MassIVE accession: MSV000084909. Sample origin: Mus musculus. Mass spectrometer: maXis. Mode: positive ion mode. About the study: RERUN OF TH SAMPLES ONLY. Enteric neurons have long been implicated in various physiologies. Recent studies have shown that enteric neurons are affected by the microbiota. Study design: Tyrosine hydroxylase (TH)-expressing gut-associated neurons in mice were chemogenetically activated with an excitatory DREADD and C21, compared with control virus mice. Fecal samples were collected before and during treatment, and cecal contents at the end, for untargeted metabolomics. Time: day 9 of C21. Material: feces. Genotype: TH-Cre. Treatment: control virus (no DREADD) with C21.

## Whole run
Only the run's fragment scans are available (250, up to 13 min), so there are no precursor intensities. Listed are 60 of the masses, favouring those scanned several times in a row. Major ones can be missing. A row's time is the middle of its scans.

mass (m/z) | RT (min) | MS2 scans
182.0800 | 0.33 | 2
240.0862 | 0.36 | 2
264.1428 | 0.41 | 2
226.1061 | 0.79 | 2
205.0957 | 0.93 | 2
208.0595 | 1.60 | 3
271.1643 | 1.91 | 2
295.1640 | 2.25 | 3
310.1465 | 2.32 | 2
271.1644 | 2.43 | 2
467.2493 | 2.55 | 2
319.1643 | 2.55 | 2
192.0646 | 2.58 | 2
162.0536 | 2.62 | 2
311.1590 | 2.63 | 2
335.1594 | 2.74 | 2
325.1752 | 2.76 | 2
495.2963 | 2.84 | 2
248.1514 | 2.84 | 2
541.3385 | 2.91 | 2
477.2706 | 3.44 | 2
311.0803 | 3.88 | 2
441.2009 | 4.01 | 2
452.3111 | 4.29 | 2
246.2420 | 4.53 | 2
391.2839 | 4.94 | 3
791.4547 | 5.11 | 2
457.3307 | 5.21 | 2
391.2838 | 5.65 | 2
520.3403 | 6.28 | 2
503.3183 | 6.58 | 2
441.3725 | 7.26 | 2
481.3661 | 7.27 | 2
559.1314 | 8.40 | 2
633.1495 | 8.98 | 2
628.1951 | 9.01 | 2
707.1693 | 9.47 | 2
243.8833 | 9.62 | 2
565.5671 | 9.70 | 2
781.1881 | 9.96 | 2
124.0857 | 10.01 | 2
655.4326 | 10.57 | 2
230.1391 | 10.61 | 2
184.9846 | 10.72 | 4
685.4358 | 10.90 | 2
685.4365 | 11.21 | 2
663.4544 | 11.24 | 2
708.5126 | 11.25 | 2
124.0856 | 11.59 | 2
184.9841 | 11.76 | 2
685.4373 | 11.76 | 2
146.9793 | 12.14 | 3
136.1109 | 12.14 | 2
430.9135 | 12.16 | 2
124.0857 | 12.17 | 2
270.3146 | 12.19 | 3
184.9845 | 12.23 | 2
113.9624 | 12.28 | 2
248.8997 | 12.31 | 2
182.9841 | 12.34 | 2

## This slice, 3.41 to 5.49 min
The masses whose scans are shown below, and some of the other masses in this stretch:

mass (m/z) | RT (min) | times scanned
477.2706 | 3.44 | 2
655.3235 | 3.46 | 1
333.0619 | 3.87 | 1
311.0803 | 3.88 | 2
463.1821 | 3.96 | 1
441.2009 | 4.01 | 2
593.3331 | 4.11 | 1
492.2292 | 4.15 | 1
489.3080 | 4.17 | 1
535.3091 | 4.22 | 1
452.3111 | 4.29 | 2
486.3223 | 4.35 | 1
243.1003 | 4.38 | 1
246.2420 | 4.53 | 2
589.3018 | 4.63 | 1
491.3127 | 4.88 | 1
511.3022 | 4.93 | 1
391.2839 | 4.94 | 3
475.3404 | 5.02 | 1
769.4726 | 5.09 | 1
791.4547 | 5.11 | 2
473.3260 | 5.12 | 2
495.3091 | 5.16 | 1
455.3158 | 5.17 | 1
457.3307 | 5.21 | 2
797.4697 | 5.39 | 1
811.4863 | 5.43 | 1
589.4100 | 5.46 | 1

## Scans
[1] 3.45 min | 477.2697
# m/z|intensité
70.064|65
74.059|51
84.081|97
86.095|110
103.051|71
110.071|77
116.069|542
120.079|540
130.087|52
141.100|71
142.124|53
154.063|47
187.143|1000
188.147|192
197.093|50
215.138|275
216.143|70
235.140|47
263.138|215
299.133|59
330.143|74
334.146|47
Likely formula C24H36N4O6 ([M+H]+, ion C24H37N4O6+). Class: Polypeptides.
Ranked candidates for C24H36N4O6 [M+H]+: CCC(C)C(NC(=O)C(N)C(C)O)C(=O)NC(Cc1ccccc1)C(=O)N1CCCC1C(=O)O (in silico), p=13%; CC(C)CC(NC(=O)C(N)C(C)O)C(=O)NC(Cc1ccccc1)C(=O)N1CCCC1C(=O)O (in silico), p=8%; something else, p=79%
Assigned peaks: 299.133 C12H19N4O5+ loss of C12H18O; 263.138 C14H19N2O3+; 215.138 C10H19N2O3+; 187.143 C9H19N2O2+; 154.063 C11H8N+; 141.100 C7H13N2O+; 120.079 C8H10N+; 116.069 C5H10NO2+; 110.071 C5H8N3+; 86.095 C5H12N+; 84.081 C5H10N+; 74.059 C3H8NO+; 70.064 C4H8N+

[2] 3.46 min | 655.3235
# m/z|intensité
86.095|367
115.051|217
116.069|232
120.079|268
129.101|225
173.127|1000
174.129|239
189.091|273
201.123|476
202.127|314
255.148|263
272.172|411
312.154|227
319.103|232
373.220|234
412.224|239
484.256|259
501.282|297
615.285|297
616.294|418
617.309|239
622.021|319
Fragments with one fitting formula: 116.069 C5H10NO2+, 86.095 C5H12N+. Commonly read as 86.095 (leucine or isoleucine immonium), though other structures fit.

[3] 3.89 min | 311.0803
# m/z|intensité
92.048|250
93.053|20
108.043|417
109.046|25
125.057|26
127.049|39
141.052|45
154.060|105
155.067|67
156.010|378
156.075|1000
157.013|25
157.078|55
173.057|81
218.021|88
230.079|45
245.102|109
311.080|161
C12H14N4O4S, seen as [M+H]+. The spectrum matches Sulfadimethoxine, COc1cc(NS(=O)(=O)c2ccc(N)cc2)nc(OC)n1 (MSI level 2). The isomer Sulfadoxine (COc1ncnc(NS(=O)(=O)c2ccc(N)cc2)c1OC) fits about as well. Belongs to Benzenoids / Benzene and substituted derivatives.
Assigned peaks: 311.080 C12H15N4O4S+ (precursor); 245.102 C12H13N4O2+ loss of H2O2S; 218.021 C6H8N3O4S+ loss of C6H7N; 156.075 C6H10N3O2+ loss of C6H5NO2S; 156.010 C6H6NO2S+ loss of C6H9N3O2; 154.060 C6H8N3O2+ loss of C6H7NO2S; 127.049 C5H7N2O2+ loss of C7H8N2O2S; 108.043 C6H6NO+; 92.048 C6H6N+

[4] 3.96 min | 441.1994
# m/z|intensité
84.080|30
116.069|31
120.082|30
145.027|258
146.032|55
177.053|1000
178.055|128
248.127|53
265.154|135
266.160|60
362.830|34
Level 3: C24H28N2O6 | [M+H]+ | Diferuloyl putrescine or isomer | C(CCNC(=O)C=Cc1ccc(O)c(OC)c1)CNC(=O)C=Cc1ccc(O)c(OC)c1. (Benzenoids > Phenols).
Assigned peaks: 248.127 C14H18NO3+ loss of C10H11NO3; 177.053 C10H9O3+; 145.027 C9H5O2+

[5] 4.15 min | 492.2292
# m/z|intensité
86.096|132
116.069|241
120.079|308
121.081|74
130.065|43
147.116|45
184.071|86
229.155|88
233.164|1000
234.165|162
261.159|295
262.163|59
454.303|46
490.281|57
Fragments with one fitting formula: 116.069 C5H10NO2+, 86.096 C5H12N+.

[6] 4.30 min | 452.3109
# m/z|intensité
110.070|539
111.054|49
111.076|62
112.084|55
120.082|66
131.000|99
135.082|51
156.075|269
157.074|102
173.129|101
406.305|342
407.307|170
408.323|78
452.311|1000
Likely formula C24H41N3O5 ([M+H]+, ion C24H42N3O5+). Class: Carboxylic acids and derivatives.
Ranked candidates for C24H41N3O5 [M+H]+: O=C(O)CCCCCCCCCCCCCCCCC(=O)NC(Cc1cnc[nH]1)C(=O)O (in silico), p=12%; O=C(CCCCCCCC1OC1CCCCCCCCO)NC(Cc1cnc[nH]1)C(=O)O (in silico), p=4%; something else, p=84%
Assigned peaks: 452.311 C24H42N3O5+ (precursor); 406.305 C23H40N3O3+ loss of CH2O2; 173.129 C13H17+; 157.074 C10H9N2+; 156.075 C6H10N3O2+; 112.084 C5H10N3+; 111.054 C5H7N2O+; 110.070 C5H8N3+

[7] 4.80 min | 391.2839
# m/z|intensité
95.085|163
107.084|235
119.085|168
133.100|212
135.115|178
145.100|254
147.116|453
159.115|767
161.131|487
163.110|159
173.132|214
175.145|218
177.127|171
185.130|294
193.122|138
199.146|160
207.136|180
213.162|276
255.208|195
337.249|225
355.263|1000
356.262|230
Likely formula C24H38O4 ([M+H]+, ion C24H39O4+). Class: Steroids and steroid derivatives.
Ranked candidates: CC(CCC(=O)O)C1CCC2C3CC(=O)C4CC(O)CCC4(C)C3CCC12C as [M+H]+, p=16%; 3beta,7beta-Dihydroxychol-5-en-24-oic Acid, CC(CCC(=O)O)C1CCC2C3C(O)C=C4CC(O)CCC4(C)C3CCC12C as [M+H]+, p=6%; Muricholic acid, CC(CCC(=O)O)C1CCC2C3C(O)C(O)C4CC(O)CCC4(C)C3CCC12C as [M+H-H2O]+, p=4%; 12alpha-hydroxy-3-oxo-5beta-cholan-24-oate, CC(CCC(=O)O)C1CCC2C3CCC4CC(=O)CCC4(C)C3CC(O)C12C as [M+H]+, p=4%; something else, p=70%
Assigned peaks: 355.263 C24H35O2+ loss of 2 H2O; 337.249 C24H33O+ loss of 3 H2O; 255.208 C19H27+ loss of C5H12O4; 213.162 C16H21+ loss of C8H18O4; 207.136 C13H19O2+ loss of C11H20O2; 199.146 C15H19+ loss of C9H20O4; 193.122 C12H17O2+ loss of C12H22O2; 185.130 C14H17+; 177.127 C12H17O+; 175.145 C13H19+; 173.132 C13H17+; 163.110 C11H15O+; 161.131 C12H17+; 159.115 C12H15+; 147.116 C11H15+; 145.100 C11H13+; 135.115 C10H15+; 133.100 C10H13+; 119.085 C9H11+; 107.084 C8H11+; 95.085 C7H11+

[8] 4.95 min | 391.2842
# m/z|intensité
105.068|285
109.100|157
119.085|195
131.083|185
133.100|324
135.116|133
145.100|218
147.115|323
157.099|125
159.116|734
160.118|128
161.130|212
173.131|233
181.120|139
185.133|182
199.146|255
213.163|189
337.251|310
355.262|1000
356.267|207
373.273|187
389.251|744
Likely formula C24H38O4 ([M+H]+, ion C24H39O4+). Class: Steroids and steroid derivatives.
Ranked candidates for C24H38O4 [M+H]+: 3beta,7beta-Dihydroxychol-5-en-24-oic Acid, CC(CCC(=O)O)C1CCC2C3C(O)C=C4CC(O)CCC4(C)C3CCC12C, p=6%; CC(CCC(=O)O)C1CCC2C3CC(=O)C4CC(O)CCC4(C)C3CCC12C, p=6%; something else, p=88%
Assigned peaks: 373.273 C24H37O3+ loss of H2O; 355.262 C24H35O2+ loss of 2 H2O; 337.251 C24H33O+ loss of 3 H2O; 213.163 C16H21+ loss of C8H18O4; 199.146 C15H19+ loss of C9H20O4; 185.133 C14H17+; 181.120 C11H17O2+; 173.131 C13H17+; 161.130 C12H17+; 159.116 C12H15+; 157.099 C12H13+; 147.115 C11H15+; 145.100 C11H13+; 135.116 C10H15+; 133.100 C10H13+; 131.083 C10H11+; 119.085 C9H11+; 109.100 C8H13+; 105.068 C8H9+

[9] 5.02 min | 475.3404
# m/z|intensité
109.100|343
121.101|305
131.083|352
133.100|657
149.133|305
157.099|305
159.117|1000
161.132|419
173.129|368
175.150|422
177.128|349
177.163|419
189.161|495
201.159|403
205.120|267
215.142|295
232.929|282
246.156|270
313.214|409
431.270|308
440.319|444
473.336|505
Best ion formula, uncertain: C29H47O5+.
Assigned peaks: 313.214 C21H29O2+ loss of C8H18O3; 215.142 C15H19O+; 205.120 C13H17O2+; 189.161 C14H21+; 177.163 C13H21+; 177.128 C12H17O+; 173.129 C13H17+; 161.132 C12H17+; 157.099 C12H13+; 133.100 C10H13+; 131.083 C10H11+; 121.101 C9H13+; 109.100 C8H13+

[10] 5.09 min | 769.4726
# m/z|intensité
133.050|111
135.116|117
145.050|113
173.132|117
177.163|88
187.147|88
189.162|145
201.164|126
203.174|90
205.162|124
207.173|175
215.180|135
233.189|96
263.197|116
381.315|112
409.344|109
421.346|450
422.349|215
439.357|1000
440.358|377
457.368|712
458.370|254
Likely formula C41H68O13 ([M+H]+, ion C41H69O13+). Class: Prenol lipids.
Assigned peaks: 457.368 C30H49O3+; 439.357 C30H47O2+; 409.344 C29H45O+; 381.315 C27H41O+; 263.197 C17H27O2+; 233.189 C16H25O+; 215.180 C16H23+; 207.173 C14H23O+; 201.164 C15H21+; 189.162 C14H21+; 187.147 C14H19+; 177.163 C13H21+; 173.132 C13H17+; 135.116 C10H15+

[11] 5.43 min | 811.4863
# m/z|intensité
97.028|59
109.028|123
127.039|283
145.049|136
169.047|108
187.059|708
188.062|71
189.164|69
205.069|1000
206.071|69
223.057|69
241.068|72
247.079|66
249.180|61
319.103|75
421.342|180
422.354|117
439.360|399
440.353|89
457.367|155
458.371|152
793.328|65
Likely formula C43H70O14 ([M+H]+, ion C43H71O14+). A better scan would help confirm this.
Assigned peaks: 457.367 C30H49O3+; 421.342 C30H45O+; 249.180 C16H25O2+; 247.079 C10H15O7+; 241.068 C11H13O6+; 223.057 C11H11O5+; 205.069 C8H13O6+; 187.059 C8H11O5+; 169.047 C8H9O4+; 145.049 C6H9O4+; 127.039 C6H7O3+; 109.028 C6H5O2+; 97.028 C5H5O2+

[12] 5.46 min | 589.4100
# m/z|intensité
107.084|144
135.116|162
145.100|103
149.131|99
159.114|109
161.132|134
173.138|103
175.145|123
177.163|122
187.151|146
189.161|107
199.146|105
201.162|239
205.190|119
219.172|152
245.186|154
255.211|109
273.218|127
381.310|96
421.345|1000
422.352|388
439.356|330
Likely formula C35H56O7 ([M+H]+, ion C35H57O7+).
Assigned peaks: 439.356 C30H47O2+ loss of C5H10O5; 381.310 C27H41O+; 273.218 C19H29O+; 255.211 C19H27+; 245.186 C17H25O+; 219.172 C15H23O+; 201.162 C15H21+; 199.146 C15H19+; 189.161 C14H21+; 177.163 C13H21+; 175.145 C13H19+; 161.132 C12H17+; 149.131 C11H17+; 145.100 C11H13+; 135.116 C10H15+; 107.084 C8H11+

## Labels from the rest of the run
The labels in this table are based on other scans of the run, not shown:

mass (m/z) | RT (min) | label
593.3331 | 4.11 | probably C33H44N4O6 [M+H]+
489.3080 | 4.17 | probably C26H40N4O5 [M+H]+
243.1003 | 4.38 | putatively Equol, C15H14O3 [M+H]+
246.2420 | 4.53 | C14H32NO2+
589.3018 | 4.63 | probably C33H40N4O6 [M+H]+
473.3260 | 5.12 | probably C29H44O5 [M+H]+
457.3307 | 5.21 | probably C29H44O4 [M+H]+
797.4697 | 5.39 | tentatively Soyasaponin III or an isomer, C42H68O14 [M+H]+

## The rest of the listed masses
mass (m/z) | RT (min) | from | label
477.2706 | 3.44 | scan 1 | probably C24H36N4O6 [M+H]+
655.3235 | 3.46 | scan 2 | unassigned
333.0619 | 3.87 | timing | probably [M+Na]+ of the molecule that gives 311.0803 (putatively Sulfadimethoxine or an isomer), often an added standard
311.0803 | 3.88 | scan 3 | putatively Sulfadimethoxine or an isomer, C12H14N4O4S [M+H]+, often an added standard
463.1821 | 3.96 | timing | probably [M+Na]+ of the molecule that gives 441.2009 (tentatively Diferuloyl putrescine or an isomer)
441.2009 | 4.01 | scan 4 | tentatively Diferuloyl putrescine or an isomer, C24H28N2O6 [M+H]+
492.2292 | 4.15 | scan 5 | unassigned
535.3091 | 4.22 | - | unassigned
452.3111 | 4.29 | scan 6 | probably C24H41N3O5 [M+H]+
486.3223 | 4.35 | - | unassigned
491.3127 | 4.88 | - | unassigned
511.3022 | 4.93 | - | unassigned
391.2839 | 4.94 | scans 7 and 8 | probably C24H38O4 [M+H]+
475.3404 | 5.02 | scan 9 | tentatively C29H47O5+
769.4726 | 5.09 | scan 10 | probably C41H68O13 [M+H]+
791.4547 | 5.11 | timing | probably [M+Na]+ of the molecule that gives 769.4726 (C41H68O13)
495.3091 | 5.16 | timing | probably [M+Na]+ of the molecule that gives 473.3260 (C29H44O5)
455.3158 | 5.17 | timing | probably [M+H-H2O]+ of the molecule that gives 473.3260 (C29H44O5)
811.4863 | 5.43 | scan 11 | probably C43H70O14 [M+H]+
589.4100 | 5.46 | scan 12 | probably C35H56O7 [M+H]+

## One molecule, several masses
- At 3.88 min, 2 masses probably come from one molecule, putatively Sulfadimethoxine or an isomer (C12H14N4O4S), often an added standard: 311.0803 [M+H]+ and 333.0619 [M+Na]+.
- At 4.01 min, 2 masses probably come from one molecule, tentatively Diferuloyl putrescine or an isomer (C24H28N2O6): 441.2009 [M+H]+ and 463.1821 [M+Na]+.
- At 5.09 min, 2 masses probably come from one molecule, C41H68O13: 769.4726 [M+H]+ and 791.4547 [M+Na]+.
- At 5.12 min, 3 masses probably come from one molecule, C29H44O5: 473.3260 [M+H]+, 495.3091 [M+Na]+ and 455.3158 [M+H-H2O]+.